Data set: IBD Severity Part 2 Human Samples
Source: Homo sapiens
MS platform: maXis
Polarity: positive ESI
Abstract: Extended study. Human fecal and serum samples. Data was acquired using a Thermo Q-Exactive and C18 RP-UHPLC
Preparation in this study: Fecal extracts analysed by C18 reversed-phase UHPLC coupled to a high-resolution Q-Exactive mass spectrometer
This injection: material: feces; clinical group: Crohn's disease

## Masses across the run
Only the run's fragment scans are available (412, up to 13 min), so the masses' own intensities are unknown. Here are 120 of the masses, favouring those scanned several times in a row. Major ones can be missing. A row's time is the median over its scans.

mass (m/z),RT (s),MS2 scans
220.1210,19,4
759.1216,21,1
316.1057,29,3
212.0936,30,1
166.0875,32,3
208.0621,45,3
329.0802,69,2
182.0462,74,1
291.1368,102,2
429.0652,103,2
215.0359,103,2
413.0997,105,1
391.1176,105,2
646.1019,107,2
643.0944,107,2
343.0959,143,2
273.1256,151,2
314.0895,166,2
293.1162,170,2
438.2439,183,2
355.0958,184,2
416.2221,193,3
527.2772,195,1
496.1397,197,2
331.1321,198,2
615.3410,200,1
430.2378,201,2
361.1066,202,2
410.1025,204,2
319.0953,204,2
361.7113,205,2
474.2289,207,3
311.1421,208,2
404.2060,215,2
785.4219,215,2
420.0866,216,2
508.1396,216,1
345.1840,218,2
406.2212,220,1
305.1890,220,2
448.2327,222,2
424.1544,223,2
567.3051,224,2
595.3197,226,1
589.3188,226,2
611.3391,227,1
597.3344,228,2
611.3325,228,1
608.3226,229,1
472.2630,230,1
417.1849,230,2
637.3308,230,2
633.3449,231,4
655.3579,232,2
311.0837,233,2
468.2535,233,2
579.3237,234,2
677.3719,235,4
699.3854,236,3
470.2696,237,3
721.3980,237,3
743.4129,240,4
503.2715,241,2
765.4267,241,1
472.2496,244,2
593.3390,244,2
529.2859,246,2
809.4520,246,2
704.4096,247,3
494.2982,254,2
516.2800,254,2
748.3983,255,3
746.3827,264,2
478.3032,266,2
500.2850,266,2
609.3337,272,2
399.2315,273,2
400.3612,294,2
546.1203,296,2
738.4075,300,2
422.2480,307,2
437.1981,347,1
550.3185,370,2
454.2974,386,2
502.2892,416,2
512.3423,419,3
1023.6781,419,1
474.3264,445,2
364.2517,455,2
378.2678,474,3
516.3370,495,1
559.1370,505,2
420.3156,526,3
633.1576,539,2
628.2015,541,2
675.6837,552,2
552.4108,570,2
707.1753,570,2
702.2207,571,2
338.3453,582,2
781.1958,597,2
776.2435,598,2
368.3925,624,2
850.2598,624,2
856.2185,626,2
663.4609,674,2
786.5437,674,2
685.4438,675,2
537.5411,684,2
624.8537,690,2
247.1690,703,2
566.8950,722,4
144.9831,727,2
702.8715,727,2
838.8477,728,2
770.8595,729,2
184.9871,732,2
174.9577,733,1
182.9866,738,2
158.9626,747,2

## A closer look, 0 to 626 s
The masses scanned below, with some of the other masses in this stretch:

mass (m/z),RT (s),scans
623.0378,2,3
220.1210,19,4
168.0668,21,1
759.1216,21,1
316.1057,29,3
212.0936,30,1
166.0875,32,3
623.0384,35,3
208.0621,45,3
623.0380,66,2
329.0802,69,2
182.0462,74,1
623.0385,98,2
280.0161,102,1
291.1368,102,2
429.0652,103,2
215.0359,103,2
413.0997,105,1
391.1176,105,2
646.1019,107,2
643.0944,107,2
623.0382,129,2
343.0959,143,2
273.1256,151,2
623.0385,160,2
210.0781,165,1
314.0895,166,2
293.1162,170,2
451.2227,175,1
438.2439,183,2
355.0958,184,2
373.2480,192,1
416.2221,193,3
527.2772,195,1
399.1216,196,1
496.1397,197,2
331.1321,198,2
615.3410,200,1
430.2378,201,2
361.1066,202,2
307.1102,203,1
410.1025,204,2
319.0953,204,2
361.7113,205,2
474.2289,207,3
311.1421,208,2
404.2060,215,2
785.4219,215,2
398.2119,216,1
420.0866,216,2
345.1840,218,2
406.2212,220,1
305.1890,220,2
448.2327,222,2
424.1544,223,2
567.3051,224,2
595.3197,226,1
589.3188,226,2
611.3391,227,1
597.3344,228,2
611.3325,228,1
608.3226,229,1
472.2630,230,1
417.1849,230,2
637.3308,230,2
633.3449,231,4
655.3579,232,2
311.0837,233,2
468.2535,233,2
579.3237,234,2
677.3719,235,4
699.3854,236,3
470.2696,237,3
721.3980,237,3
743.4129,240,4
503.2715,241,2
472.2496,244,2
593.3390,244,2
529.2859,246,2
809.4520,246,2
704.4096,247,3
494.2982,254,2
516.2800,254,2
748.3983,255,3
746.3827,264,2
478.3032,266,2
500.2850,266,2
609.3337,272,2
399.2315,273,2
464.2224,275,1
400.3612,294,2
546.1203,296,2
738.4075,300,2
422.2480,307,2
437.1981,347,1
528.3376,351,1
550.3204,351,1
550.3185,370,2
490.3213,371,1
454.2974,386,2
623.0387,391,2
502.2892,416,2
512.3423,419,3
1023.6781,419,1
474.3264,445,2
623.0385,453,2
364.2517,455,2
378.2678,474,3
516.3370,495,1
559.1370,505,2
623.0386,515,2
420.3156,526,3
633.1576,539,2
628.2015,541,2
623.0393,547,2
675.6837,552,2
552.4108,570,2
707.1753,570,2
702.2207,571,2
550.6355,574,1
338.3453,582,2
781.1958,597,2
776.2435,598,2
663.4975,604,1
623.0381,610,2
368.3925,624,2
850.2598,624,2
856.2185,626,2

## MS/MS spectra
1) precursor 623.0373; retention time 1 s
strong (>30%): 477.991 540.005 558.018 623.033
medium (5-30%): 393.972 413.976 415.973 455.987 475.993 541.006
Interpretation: Likely inorganic or metal-containing ion. A better scan would help confirm this.

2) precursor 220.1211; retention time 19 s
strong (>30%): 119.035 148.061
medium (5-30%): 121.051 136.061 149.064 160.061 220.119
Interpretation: Ion C10H14N5O+, likely [M+H]+ of C10H13N5O; structure open.
Possible structures for C10H13N5O [M+H]+ (probability): Zeatin, CC(=CCNc1nc[nH]c2ncnc1-2)CO: 0.23; other: 0.77
Peak formulas, by exact mass: 220.119: C10H14N5O+ (precursor); 160.061: C7H6N5+; 148.061: C6H6N5+; 136.061: C5H6N5+; 121.051: C5H5N4+; 119.035: C5H3N4+

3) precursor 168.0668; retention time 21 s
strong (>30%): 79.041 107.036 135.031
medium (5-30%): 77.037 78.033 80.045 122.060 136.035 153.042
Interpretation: Tentatively 2-Amino-3-methoxybenzoic acid, COc1cccc(C(=O)O)c1N (C8H9NO3, [M+H]+). Likely class: Benzene and substituted derivatives.
Possible structures for C8H9NO3 [M+H]+ (probability): 2-Amino-3-methoxybenzoic acid, COc1cccc(C(=O)O)c1N: 0.64; 3-amino-2-methoxybenzoic acid, COc1c(N)cccc1C(=O)O: 0.05; other: 0.31
Peak formulas, by exact mass: 122.060: C7H8NO+; 78.033: C5H4N+; 77.037: C6H5+

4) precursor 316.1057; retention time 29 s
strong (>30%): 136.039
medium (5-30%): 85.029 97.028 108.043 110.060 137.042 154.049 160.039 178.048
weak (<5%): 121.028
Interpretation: Ion C13H18NO8+, likely [M+H]+ of C13H17NO8; structure open. A better scan would help confirm this.
Possible structures for C13H17NO8 [M+H]+ (probability): O=C(O)c1cccc(O)c1NCC(=O)C(O)C(O)C(O)CO (in silico): 0.08; O=C(O)c1cccc(O)c1NCC1(O)OC(CO)C(O)C1O (in silico): 0.03; other: 0.89
Peak formulas, by exact mass: 178.048: C9H8NO3+; 160.039: C9H6NO2+; 154.049: C7H8NO3+; 136.039: C7H6NO2+; 121.028: C7H5O2+; 110.060: C6H8NO+; 108.043: C6H6NO+; 97.028: C5H5O2+; 85.029: C4H5O2+

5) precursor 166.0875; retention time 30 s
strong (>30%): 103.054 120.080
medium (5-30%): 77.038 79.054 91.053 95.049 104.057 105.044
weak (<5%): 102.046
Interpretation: Tentatively Phenylalanine, NC(Cc1ccccc1)C(=O)O (C9H11NO2, [M+H]+).
Possible structures for C9H11NO2 [M+H]+ (probability): Phenylalanine, NC(Cc1ccccc1)C(=O)O: 0.67; other: 0.33
Peak formulas, by exact mass: 120.080: C8H10N+; 103.054: C8H7+; 95.049: C6H7O+; 91.053: C7H7+; 79.054: C6H7+; 77.038: C6H5+

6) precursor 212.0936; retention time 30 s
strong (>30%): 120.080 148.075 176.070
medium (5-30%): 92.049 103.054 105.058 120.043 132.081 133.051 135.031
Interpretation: Ion C10H14NO4+, likely [M+H]+ of C10H13NO4; structure open. Likely class: Benzene and substituted derivatives.
Possible structures for C10H13NO4 [M+H]+ (probability): CC(O)CNc1cc(C(=O)O)ccc1O: 0.17; CC(O)CNc1c(O)cccc1C(=O)O: 0.10; CC(O)CNc1ccc(O)c(C(=O)O)c1 (in silico): 0.07; other: 0.66
Peak formulas, by exact mass: 176.070: C10H10NO2+; 148.075: C9H10NO+; 132.081: C9H10N+; 120.080: C8H10N+; 120.043: C7H6NO+; 103.054: C8H7+; 92.049: C6H6N+

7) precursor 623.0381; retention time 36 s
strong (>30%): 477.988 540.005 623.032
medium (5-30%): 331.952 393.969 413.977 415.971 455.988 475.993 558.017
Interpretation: Likely inorganic or metal-containing ion. A better scan would help confirm this.

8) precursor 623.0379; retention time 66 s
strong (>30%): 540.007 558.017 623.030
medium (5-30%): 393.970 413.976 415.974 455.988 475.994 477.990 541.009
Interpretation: Likely inorganic or metal-containing ion. A better scan would help confirm this.

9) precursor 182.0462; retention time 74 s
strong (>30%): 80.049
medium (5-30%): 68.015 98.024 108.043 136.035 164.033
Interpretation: Best ion formula, uncertain: C8H8NO4+. A better scan would help confirm this.
Peak formulas, by exact mass: 164.033: C8H6NO3+; 108.043: C6H6NO+; 98.024: C4H4NO2+; 80.049: C5H6N+

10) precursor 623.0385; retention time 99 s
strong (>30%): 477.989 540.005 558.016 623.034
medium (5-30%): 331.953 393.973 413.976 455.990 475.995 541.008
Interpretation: Likely inorganic or metal-containing ion. A better scan would help confirm this.

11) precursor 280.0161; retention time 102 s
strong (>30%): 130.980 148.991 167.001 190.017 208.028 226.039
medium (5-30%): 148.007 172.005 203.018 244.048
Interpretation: Likely metal adduct ion.

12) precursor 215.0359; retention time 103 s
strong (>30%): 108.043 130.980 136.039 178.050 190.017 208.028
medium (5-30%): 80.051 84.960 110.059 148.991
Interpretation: Probably not a sample metabolite as such: calcium adduct ion, CaC8H14NOCl+.

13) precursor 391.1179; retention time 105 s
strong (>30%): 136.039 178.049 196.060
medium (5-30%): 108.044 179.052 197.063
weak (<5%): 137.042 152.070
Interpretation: Best ion formula, uncertain: C18H19N2O8+. This ion alone may not settle the call.
Peak formulas, by exact mass: 196.060: C9H10NO4+; 178.049: C9H8NO3+; 152.070: C8H10NO2+; 136.039: C7H6NO2+; 108.044: C6H6NO+

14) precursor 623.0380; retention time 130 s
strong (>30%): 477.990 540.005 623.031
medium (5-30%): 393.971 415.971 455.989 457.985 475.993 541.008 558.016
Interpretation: Likely inorganic or metal-containing ion. A better scan would help confirm this.

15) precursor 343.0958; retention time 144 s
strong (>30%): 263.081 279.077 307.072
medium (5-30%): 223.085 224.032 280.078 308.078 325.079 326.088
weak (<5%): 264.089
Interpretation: Ion C17H15N2O6+, likely [M+H]+ of C17H14N2O6; structure open.
Peak formulas, by exact mass: 325.079: C17H13N2O5+; 307.072: C17H11N2O4+; 279.077: C16H11N2O3+; 263.081: C16H11N2O2+; 223.085: C14H11N2O+

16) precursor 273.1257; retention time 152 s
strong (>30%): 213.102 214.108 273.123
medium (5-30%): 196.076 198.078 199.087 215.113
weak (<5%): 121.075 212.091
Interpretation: Ion C15H17N2O3+, likely [M+H]+ of C15H16N2O3; structure open.
Peak formulas, by exact mass: 273.123: C15H17N2O3+ (precursor); 213.102: C13H13N2O+; 199.087: C12H11N2O+; 196.076: C13H10NO+; 121.075: C7H9N2+

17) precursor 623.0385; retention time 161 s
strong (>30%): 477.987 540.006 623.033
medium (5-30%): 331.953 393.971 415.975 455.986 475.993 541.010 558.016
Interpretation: Likely inorganic or metal-containing ion. A better scan would help confirm this.

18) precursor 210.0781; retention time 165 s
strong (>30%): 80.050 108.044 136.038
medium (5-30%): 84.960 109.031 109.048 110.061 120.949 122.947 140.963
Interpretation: Tentatively 2-hydroxy-5-(propanoylamino)benzoic acid, CCC(=O)Nc1ccc(O)c(C(=O)O)c1 (C10H11NO4, [M+H]+). Likely class: Benzene and substituted derivatives.
Possible structures for C10H11NO4 [M+H]+ (probability): 2-hydroxy-5-(propanoylamino)benzoic acid, CCC(=O)Nc1ccc(O)c(C(=O)O)c1: 0.61; other: 0.39
Peak formulas, by exact mass: 136.038: C7H6NO2+; 110.061: C6H8NO+; 108.044: C6H6NO+; 80.050: C5H6N+

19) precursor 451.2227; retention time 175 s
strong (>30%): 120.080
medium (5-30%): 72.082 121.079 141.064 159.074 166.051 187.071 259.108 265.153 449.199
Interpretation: Ion C21H31N4O7+, likely [M+H]+ of C21H30N4O7; structure open. A better scan would help confirm this.
Possible structures for C21H30N4O7 [M+H]+ (probability): CC(N)C(=O)NC(CC(=O)O)C(=O)NC(Cc1ccccc1)C(=O)NC(C(=O)O)C(C)C (in silico): 0.14; other: 0.86
Peak formulas, by exact mass: 265.153: C14H21N2O3+; 187.071: C7H11N2O4+; 159.074: C6H11N2O3+; 141.064: C6H9N2O2+; 120.080: C8H10N+; 72.082: C4H10N+

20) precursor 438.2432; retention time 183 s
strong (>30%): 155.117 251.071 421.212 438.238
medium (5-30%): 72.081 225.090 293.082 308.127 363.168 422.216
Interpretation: [M+H]+ of C25H31N3O4, probably Lunarine, O=C1CCC23C=CC(=O)NCCCCNCCCNC(=O)C=Cc4ccc(c2c4)OC3C1. Likely class: Coumarans.
Possible structures for C25H31N3O4 [M+H]+ (probability): Lunarine, O=C1CCC23C=CC(=O)NCCCCNCCCNC(=O)C=Cc4ccc(c2c4)OC3C1: 0.83; O=C1CCC23C=CC(=O)NCCCNCCCCNC(=O)C=Cc4ccc(c2c4)OC3C1: 0.11; other: 0.06
Peak formulas, by exact mass: 438.238: C25H32N3O4+ (precursor); 421.212: C25H29N2O4+; 363.168: C22H23N2O3+; 308.127: C19H18NO3+; 293.082: C18H13O4+; 251.071: C16H11O3+; 225.090: C15H13O2+; 155.117: C8H15N2O+; 72.081: C4H10N+

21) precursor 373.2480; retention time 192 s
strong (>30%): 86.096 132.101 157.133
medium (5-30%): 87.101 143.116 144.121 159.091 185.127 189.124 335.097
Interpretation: Ion C17H33N4O5+, likely [M+H]+ of C17H32N4O5; structure open. Likely class: Polypeptides. A better scan would help confirm this.
Peak formulas, by exact mass: 189.124: C8H17N2O3+; 185.127: C9H17N2O2+; 159.091: C10H11N2+; 157.133: C8H17N2O+; 143.116: C7H15N2O+; 132.101: C6H14NO2+; 86.096: C5H12N+

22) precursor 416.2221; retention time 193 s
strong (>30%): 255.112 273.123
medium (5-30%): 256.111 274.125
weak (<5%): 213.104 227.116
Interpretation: Best ion formula, uncertain: C22H30N3O5+.
Peak formulas, by exact mass: 256.111: C19H14N+; 227.116: C14H15N2O+

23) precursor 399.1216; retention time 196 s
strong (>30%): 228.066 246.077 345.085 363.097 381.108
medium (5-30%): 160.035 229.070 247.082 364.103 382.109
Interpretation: Ion C20H19N2O7+, likely [M+H]+ of C20H18N2O7; structure open.
Peak formulas, by exact mass: 381.108: C20H17N2O6+; 363.097: C20H15N2O5+; 345.085: C20H13N2O4+; 246.077: C13H12NO4+; 228.066: C13H10NO3+

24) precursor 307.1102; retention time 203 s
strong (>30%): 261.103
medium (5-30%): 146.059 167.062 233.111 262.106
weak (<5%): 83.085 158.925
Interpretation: Best ion formula, uncertain: C18H15N2O3+.
Peak formulas, by exact mass: 261.103: C17H13N2O+; 146.059: C9H8NO+

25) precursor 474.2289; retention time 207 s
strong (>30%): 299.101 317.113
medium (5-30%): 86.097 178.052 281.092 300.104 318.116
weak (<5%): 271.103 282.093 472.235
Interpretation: Best ion formula, uncertain: C24H32N3O7+.
Peak formulas, by exact mass: 299.101: C16H15N2O4+; 282.093: C13H16NO6+; 86.097: C5H12N+

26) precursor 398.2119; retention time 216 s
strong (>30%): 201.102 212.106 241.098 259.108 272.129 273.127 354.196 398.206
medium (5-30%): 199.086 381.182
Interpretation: Best ion formula, uncertain: C22H28N3O4+.
Peak formulas, by exact mass: 398.206: C22H28N3O4+ (precursor); 381.182: C22H25N2O4+; 273.127: C20H17O+; 272.129: C16H18NO3+; 212.106: C14H14NO+; 201.102: C12H13N2O+; 199.086: C12H11N2O+

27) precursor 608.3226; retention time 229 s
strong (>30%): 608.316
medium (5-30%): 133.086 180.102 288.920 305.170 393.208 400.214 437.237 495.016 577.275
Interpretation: Best ion formula, uncertain: C33H43N4O7+. The selected precursor is its M+1 isotope peak.

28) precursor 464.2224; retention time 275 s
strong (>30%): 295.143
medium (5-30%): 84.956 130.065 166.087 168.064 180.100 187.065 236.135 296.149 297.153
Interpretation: Best ion formula, uncertain: C26H30N3O5+. A better scan would help confirm this.
Peak formulas, by exact mass: 180.100: C10H14NO2+; 168.064: C8H10NO3+; 166.087: C9H12NO2+; 130.065: C9H8N+

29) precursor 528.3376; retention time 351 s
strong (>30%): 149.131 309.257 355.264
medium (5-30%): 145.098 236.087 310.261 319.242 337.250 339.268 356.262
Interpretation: Ion C31H46NO6+, likely [M+H]+ of C31H45NO6; structure open. Likely class: Steroids and steroid derivatives. A better scan would help confirm this.
Possible structures for C31H45NO6 [M+H]+ (probability): CC(CCC(=O)Nc1ccc(O)c(C(=O)O)c1)C1CCC2C3CCC4CC(O)CCC4(C)C3CC(O)C12C (in silico): 0.12; CC(CCC(=O)Nc1ccc(O)c(C(=O)O)c1)C1CCC2C3C(O)CC4CC(O)CCC4(C)C3CCC12C: 0.05; other: 0.83
Peak formulas, by exact mass: 355.264: C24H35O2+; 339.268: C24H35O+; 337.250: C24H33O+; 319.242: C24H31+; 309.257: C23H33+; 149.131: C11H17+

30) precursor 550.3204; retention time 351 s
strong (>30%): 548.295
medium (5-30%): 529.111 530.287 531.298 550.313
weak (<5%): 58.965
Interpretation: Elutes with scan 29, and together they fit one molecule, C31H45NO6, as [M+H]+ there and [M+Na]+ here. So this ion is probably C31H45NNaO6+.

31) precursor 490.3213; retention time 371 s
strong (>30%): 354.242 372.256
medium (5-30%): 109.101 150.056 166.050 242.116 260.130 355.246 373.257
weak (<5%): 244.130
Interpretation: Ion C28H44NO6+, likely [M+H]+ of C28H43NO6; structure open.
Peak formulas, by exact mass: 372.256: C23H34NO3+; 354.242: C23H32NO2+; 244.130: C15H18NO2+; 242.116: C15H16NO2+; 166.050: C8H8NO3+; 150.056: C8H8NO2+; 109.101: C8H13+

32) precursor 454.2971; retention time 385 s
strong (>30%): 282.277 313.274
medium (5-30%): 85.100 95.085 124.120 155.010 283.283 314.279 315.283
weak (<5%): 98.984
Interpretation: Probably LPE 16:0, C21H44NO7P, as [M+H]+.
Peak formulas, by exact mass: 313.274: C19H37O3+; 282.277: C18H36NO+; 155.010: C3H8O5P+; 98.984: H4O4P+; 95.085: C7H11+; 85.100: C6H13+

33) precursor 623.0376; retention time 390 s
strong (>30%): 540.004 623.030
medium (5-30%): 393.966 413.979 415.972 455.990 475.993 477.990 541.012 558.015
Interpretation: Likely inorganic or metal-containing ion. A better scan would help confirm this.

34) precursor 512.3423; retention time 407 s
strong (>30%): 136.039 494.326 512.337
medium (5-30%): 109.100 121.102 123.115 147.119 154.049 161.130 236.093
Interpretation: Best ion formula, uncertain: C28H50NO5S+.
Peak formulas, by exact mass: 512.337: C28H50NO5S+ (precursor); 494.326: C28H48NO4S+; 236.093: C9H18NO4S+; 161.130: C12H17+; 154.049: C7H8NO3+; 147.119: C8H19S+; 136.039: C7H6NO2+; 123.115: C9H15+; 121.102: C9H13+; 109.100: C8H13+

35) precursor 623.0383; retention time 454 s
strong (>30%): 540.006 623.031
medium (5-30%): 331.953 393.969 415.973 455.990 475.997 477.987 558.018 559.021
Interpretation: Likely inorganic or metal-containing ion. A better scan would help confirm this.

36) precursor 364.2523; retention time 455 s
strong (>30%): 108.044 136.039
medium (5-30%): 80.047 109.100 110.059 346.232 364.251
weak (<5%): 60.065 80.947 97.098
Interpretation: Likely 2-hydroxy-5-(tetradecanoylamino)benzoic acid, CCCCCCCCCCCCCC(=O)Nc1ccc(O)c(C(=O)O)c1 or a close isomer (C21H33NO4, [M+H]+). Likely class: Benzene and substituted derivatives.
Peak formulas, by exact mass: 346.232: C21H32NO3+; 136.039: C7H6NO2+; 110.059: C6H8NO+; 109.100: C8H13+; 108.044: C6H6NO+

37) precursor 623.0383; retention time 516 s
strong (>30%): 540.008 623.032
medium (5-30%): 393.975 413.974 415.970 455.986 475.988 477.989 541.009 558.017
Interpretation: Likely inorganic or metal-containing ion. A better scan would help confirm this.

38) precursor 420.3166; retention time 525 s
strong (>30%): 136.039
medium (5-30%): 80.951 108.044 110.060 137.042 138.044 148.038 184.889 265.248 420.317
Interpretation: Likely 2-hydroxy-5-(octadecanoylamino)benzoic acid, CCCCCCCCCCCCCCCCCC(=O)Nc1ccc(O)c(C(=O)O)c1 or a close isomer (C25H41NO4, [M+H]+). Likely class: Benzene and substituted derivatives. A better scan would help confirm this.
Peak formulas, by exact mass: 265.248: C18H33O+; 148.038: C8H6NO2+; 136.039: C7H6NO2+; 110.060: C6H8NO+; 108.044: C6H6NO+

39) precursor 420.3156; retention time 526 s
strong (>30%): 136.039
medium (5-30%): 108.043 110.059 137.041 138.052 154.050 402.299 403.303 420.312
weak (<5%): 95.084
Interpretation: Likely 2-hydroxy-5-(octadecanoylamino)benzoic acid, CCCCCCCCCCCCCCCCCC(=O)Nc1ccc(O)c(C(=O)O)c1 or a close isomer (C25H41NO4, [M+H]+). Likely class: Benzene and substituted derivatives.
Peak formulas, by exact mass: 420.312: C25H42NO4+ (precursor); 402.299: C25H40NO3+; 154.050: C7H8NO3+; 138.052: C7H8NO2+; 136.039: C7H6NO2+; 110.059: C6H8NO+; 108.043: C6H6NO+; 95.084: C7H11+

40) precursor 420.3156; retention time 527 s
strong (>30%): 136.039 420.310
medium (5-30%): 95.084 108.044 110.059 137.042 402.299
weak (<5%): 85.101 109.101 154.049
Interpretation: Likely 2-hydroxy-5-(octadecanoylamino)benzoic acid, CCCCCCCCCCCCCCCCCC(=O)Nc1ccc(O)c(C(=O)O)c1 or a close isomer (C25H41NO4, [M+H]+). Likely class: Benzene and substituted derivatives.
Peak formulas, by exact mass: 420.310: C25H42NO4+ (precursor); 402.299: C25H40NO3+; 154.049: C7H8NO3+; 136.039: C7H6NO2+; 110.059: C6H8NO+; 109.101: C8H13+; 108.044: C6H6NO+; 95.084: C7H11+; 85.101: C6H13+

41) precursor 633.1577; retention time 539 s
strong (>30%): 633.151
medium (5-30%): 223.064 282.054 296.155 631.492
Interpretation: Likely siloxane background ion. A better scan would help confirm this.

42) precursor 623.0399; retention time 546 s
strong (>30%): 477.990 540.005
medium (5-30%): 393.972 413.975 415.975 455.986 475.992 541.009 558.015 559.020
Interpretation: Likely inorganic or metal-containing ion. A better scan would help confirm this.

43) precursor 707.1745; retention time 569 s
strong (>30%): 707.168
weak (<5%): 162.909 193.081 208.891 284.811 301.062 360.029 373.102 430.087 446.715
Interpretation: Likely siloxane background ion. A better scan would help confirm this.

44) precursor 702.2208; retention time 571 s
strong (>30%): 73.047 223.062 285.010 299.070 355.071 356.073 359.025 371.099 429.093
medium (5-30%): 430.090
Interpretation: Likely siloxane background ion.

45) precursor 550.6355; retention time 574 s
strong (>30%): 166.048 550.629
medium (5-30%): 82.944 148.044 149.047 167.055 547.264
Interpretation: Likely inorganic or metal-containing ion. A better scan would help confirm this.

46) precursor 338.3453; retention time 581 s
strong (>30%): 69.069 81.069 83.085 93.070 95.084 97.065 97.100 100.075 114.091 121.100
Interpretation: Ion C22H44NO+, likely [M+H]+ of C22H43NO; structure open. A better scan would help confirm this.
Peak formulas, by exact mass: 121.100: C9H13+; 114.091: C6H12NO+; 100.075: C5H10NO+; 97.100: C7H13+; 97.065: C6H9O+; 95.084: C7H11+; 93.070: C7H9+; 83.085: C6H11+; 81.069: C6H9+; 69.069: C5H9+

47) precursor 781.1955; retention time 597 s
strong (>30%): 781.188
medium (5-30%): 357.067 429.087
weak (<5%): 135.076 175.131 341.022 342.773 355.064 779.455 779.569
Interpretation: Likely siloxane background ion. A better scan would help confirm this.

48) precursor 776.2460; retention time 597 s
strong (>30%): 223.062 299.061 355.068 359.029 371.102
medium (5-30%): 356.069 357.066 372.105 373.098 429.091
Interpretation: Likely siloxane background ion.

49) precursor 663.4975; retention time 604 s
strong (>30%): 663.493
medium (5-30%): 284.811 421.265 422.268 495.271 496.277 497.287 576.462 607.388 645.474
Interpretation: Best ion formula, uncertain: C36H68N2NaO7+. A better scan would help confirm this.

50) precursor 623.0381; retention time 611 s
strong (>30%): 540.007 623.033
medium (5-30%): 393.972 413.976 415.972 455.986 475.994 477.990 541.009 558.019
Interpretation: Likely inorganic or metal-containing ion. A better scan would help confirm this.

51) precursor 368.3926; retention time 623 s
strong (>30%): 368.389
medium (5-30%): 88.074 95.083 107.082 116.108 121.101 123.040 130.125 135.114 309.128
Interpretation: Ion C24H50NO+, likely [M+H]+ of C24H49NO; structure open. A better scan would help confirm this.
Possible structures for C24H49NO [M+H]+ (probability): 4-icosylmorpholine, CCCCCCCCCCCCCCCCCCCCN1CCOCC1: 0.39; other: 0.61
Peak formulas, by exact mass: 368.389: C24H50NO+ (precursor); 135.114: C10H15+; 121.101: C9H13+; 116.108: C6H14NO+; 95.083: C7H11+; 88.074: C4H10NO+

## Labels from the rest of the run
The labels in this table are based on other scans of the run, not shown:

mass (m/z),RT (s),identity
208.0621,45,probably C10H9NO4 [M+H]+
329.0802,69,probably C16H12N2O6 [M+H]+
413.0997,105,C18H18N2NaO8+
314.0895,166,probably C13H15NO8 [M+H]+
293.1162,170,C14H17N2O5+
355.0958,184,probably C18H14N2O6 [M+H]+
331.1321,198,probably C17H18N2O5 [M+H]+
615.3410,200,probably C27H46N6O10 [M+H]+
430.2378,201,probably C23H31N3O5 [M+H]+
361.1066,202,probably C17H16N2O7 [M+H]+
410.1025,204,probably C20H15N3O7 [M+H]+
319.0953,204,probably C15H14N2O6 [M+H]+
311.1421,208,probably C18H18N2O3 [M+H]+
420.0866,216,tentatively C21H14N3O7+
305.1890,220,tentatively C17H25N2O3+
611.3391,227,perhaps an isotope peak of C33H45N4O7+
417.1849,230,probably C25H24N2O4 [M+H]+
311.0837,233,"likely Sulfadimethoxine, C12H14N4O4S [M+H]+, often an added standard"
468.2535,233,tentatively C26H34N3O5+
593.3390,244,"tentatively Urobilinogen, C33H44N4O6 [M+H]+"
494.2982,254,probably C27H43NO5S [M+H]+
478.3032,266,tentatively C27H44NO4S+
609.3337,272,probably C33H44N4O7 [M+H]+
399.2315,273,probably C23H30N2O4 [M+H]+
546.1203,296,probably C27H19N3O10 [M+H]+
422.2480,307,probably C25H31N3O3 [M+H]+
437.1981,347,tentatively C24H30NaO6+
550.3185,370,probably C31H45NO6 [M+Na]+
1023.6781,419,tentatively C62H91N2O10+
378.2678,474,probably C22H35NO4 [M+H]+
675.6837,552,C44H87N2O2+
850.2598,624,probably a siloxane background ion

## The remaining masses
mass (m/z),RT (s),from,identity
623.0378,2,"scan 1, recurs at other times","probably an inorganic or metal-containing ion (perhaps background, or a peak's tail)"
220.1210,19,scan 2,probably C10H13N5O [M+H]+
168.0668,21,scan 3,"tentatively 2-Amino-3-methoxybenzoic acid, C8H9NO3 [M+H]+"
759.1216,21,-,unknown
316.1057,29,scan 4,probably C13H17NO8 [M+H]+
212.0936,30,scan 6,probably C10H13NO4 [M+H]+
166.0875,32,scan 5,"tentatively Phenylalanine, C9H11NO2 [M+H]+"
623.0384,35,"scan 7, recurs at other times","probably an inorganic or metal-containing ion (perhaps background, or a peak's tail)"
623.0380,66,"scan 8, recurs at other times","probably an inorganic or metal-containing ion (perhaps background, or a peak's tail)"
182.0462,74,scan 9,tentatively C8H8NO4+
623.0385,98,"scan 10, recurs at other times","probably an inorganic or metal-containing ion (perhaps background, or a peak's tail)"
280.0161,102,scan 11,probably a metal adduct ion
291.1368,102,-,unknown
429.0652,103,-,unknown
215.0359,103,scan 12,probably a calcium adduct ion
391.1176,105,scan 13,tentatively C18H19N2O8+
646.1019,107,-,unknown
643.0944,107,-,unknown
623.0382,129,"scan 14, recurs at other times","probably an inorganic or metal-containing ion (perhaps background, or a peak's tail)"
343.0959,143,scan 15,probably C17H14N2O6 [M+H]+
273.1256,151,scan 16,probably C15H16N2O3 [M+H]+
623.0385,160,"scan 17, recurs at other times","probably an inorganic or metal-containing ion (perhaps background, or a peak's tail)"
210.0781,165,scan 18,"tentatively 2-hydroxy-5-(propanoylamino)benzoic acid, C10H11NO4 [M+H]+"
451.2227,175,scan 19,probably C21H30N4O7 [M+H]+
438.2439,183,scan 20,"likely Lunarine, C25H31N3O4 [M+H]+"
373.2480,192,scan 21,probably C17H32N4O5 [M+H]+
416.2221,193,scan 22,tentatively C22H30N3O5+
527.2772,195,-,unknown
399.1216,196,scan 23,probably C20H18N2O7 [M+H]+
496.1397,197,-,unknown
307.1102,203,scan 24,tentatively C18H15N2O3+
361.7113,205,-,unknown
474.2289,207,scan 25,tentatively C24H32N3O7+
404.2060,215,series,"probably an ethoxylated polymer, in a series 44.026 Da apart in neutral mass"
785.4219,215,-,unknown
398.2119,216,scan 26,tentatively C22H28N3O4+
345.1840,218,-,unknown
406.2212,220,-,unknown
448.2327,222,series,"probably an ethoxylated polymer, in a series 44.026 Da apart in neutral mass"
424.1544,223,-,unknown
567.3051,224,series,"probably an ethoxylated polymer, in a series 44.026 Da apart in neutral mass"
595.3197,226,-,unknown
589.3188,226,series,"probably an ethoxylated polymer, in a series 44.026 Da apart in neutral mass"
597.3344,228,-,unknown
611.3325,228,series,"probably an ethoxylated polymer, in a series 44.026 Da apart in neutral mass"
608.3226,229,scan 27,perhaps an isotope peak of C33H43N4O7+
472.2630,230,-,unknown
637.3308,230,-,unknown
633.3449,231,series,"probably an ethoxylated polymer, in a series 44.026 Da apart in neutral mass"
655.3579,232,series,"probably an ethoxylated polymer, in a series 44.026 Da apart in neutral mass"
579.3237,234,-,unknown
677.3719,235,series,"probably an ethoxylated polymer, in a series 44.026 Da apart in neutral mass"
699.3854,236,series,"probably an ethoxylated polymer, in a series 44.026 Da apart in neutral mass"
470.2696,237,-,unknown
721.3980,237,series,"probably an ethoxylated polymer, in a series 44.026 Da apart in neutral mass"
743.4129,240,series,"probably an ethoxylated polymer, in a series 44.026 Da apart in neutral mass"
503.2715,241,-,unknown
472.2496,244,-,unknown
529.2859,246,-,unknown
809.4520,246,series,"probably an ethoxylated polymer, in a series 44.026 Da apart in neutral mass"
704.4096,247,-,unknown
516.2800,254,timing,probably [M+Na]+ of the molecule that gives 494.2982 (C27H43NO5S)
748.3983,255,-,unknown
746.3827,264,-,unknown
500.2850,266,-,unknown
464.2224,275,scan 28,tentatively C26H30N3O5+
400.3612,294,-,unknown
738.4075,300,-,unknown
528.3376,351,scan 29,probably C31H45NO6 [M+H]+
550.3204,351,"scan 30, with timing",probably [M+Na]+ of the molecule that gives 528.3376 (C31H45NO6)
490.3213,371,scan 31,probably C28H43NO6 [M+H]+
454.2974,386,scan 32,"likely LPE 16:0, C21H44NO7P [M+H]+"
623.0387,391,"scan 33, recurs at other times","probably an inorganic or metal-containing ion (perhaps background, or a peak's tail)"
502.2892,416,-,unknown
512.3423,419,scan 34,tentatively C28H50NO5S+
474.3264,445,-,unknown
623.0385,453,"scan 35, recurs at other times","probably an inorganic or metal-containing ion (perhaps background, or a peak's tail)"
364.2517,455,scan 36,"likely 2-hydroxy-5-(tetradecanoylamino)benzoic acid or an isomer, C21H33NO4 [M+H]+"
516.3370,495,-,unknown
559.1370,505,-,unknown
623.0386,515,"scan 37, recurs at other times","probably an inorganic or metal-containing ion (perhaps background, or a peak's tail)"
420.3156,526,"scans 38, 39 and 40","likely 2-hydroxy-5-(octadecanoylamino)benzoic acid or an isomer, C25H41NO4 [M+H]+"
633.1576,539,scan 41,probably a siloxane background ion
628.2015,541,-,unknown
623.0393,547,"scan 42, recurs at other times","probably an inorganic or metal-containing ion (perhaps background, or a peak's tail)"
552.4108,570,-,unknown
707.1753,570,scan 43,probably a siloxane background ion
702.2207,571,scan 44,probably a siloxane background ion
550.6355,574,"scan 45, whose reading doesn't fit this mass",unknown
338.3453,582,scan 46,probably C22H43NO [M+H]+
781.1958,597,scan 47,probably a siloxane background ion
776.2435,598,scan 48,probably a siloxane background ion
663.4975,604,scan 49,tentatively C36H68N2NaO7+
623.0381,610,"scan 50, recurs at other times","probably an inorganic or metal-containing ion (perhaps background, or a peak's tail)"
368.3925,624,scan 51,probably C24H49NO [M+H]+
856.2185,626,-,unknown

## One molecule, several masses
- At 254 s, 2 masses probably come from one molecule, C27H43NO5S: 494.2982 [M+H]+ and 516.2800 [M+Na]+.
- At 351 s, 2 masses probably come from one molecule, C31H45NO6: 528.3376 [M+H]+ and 550.3204 [M+Na]+.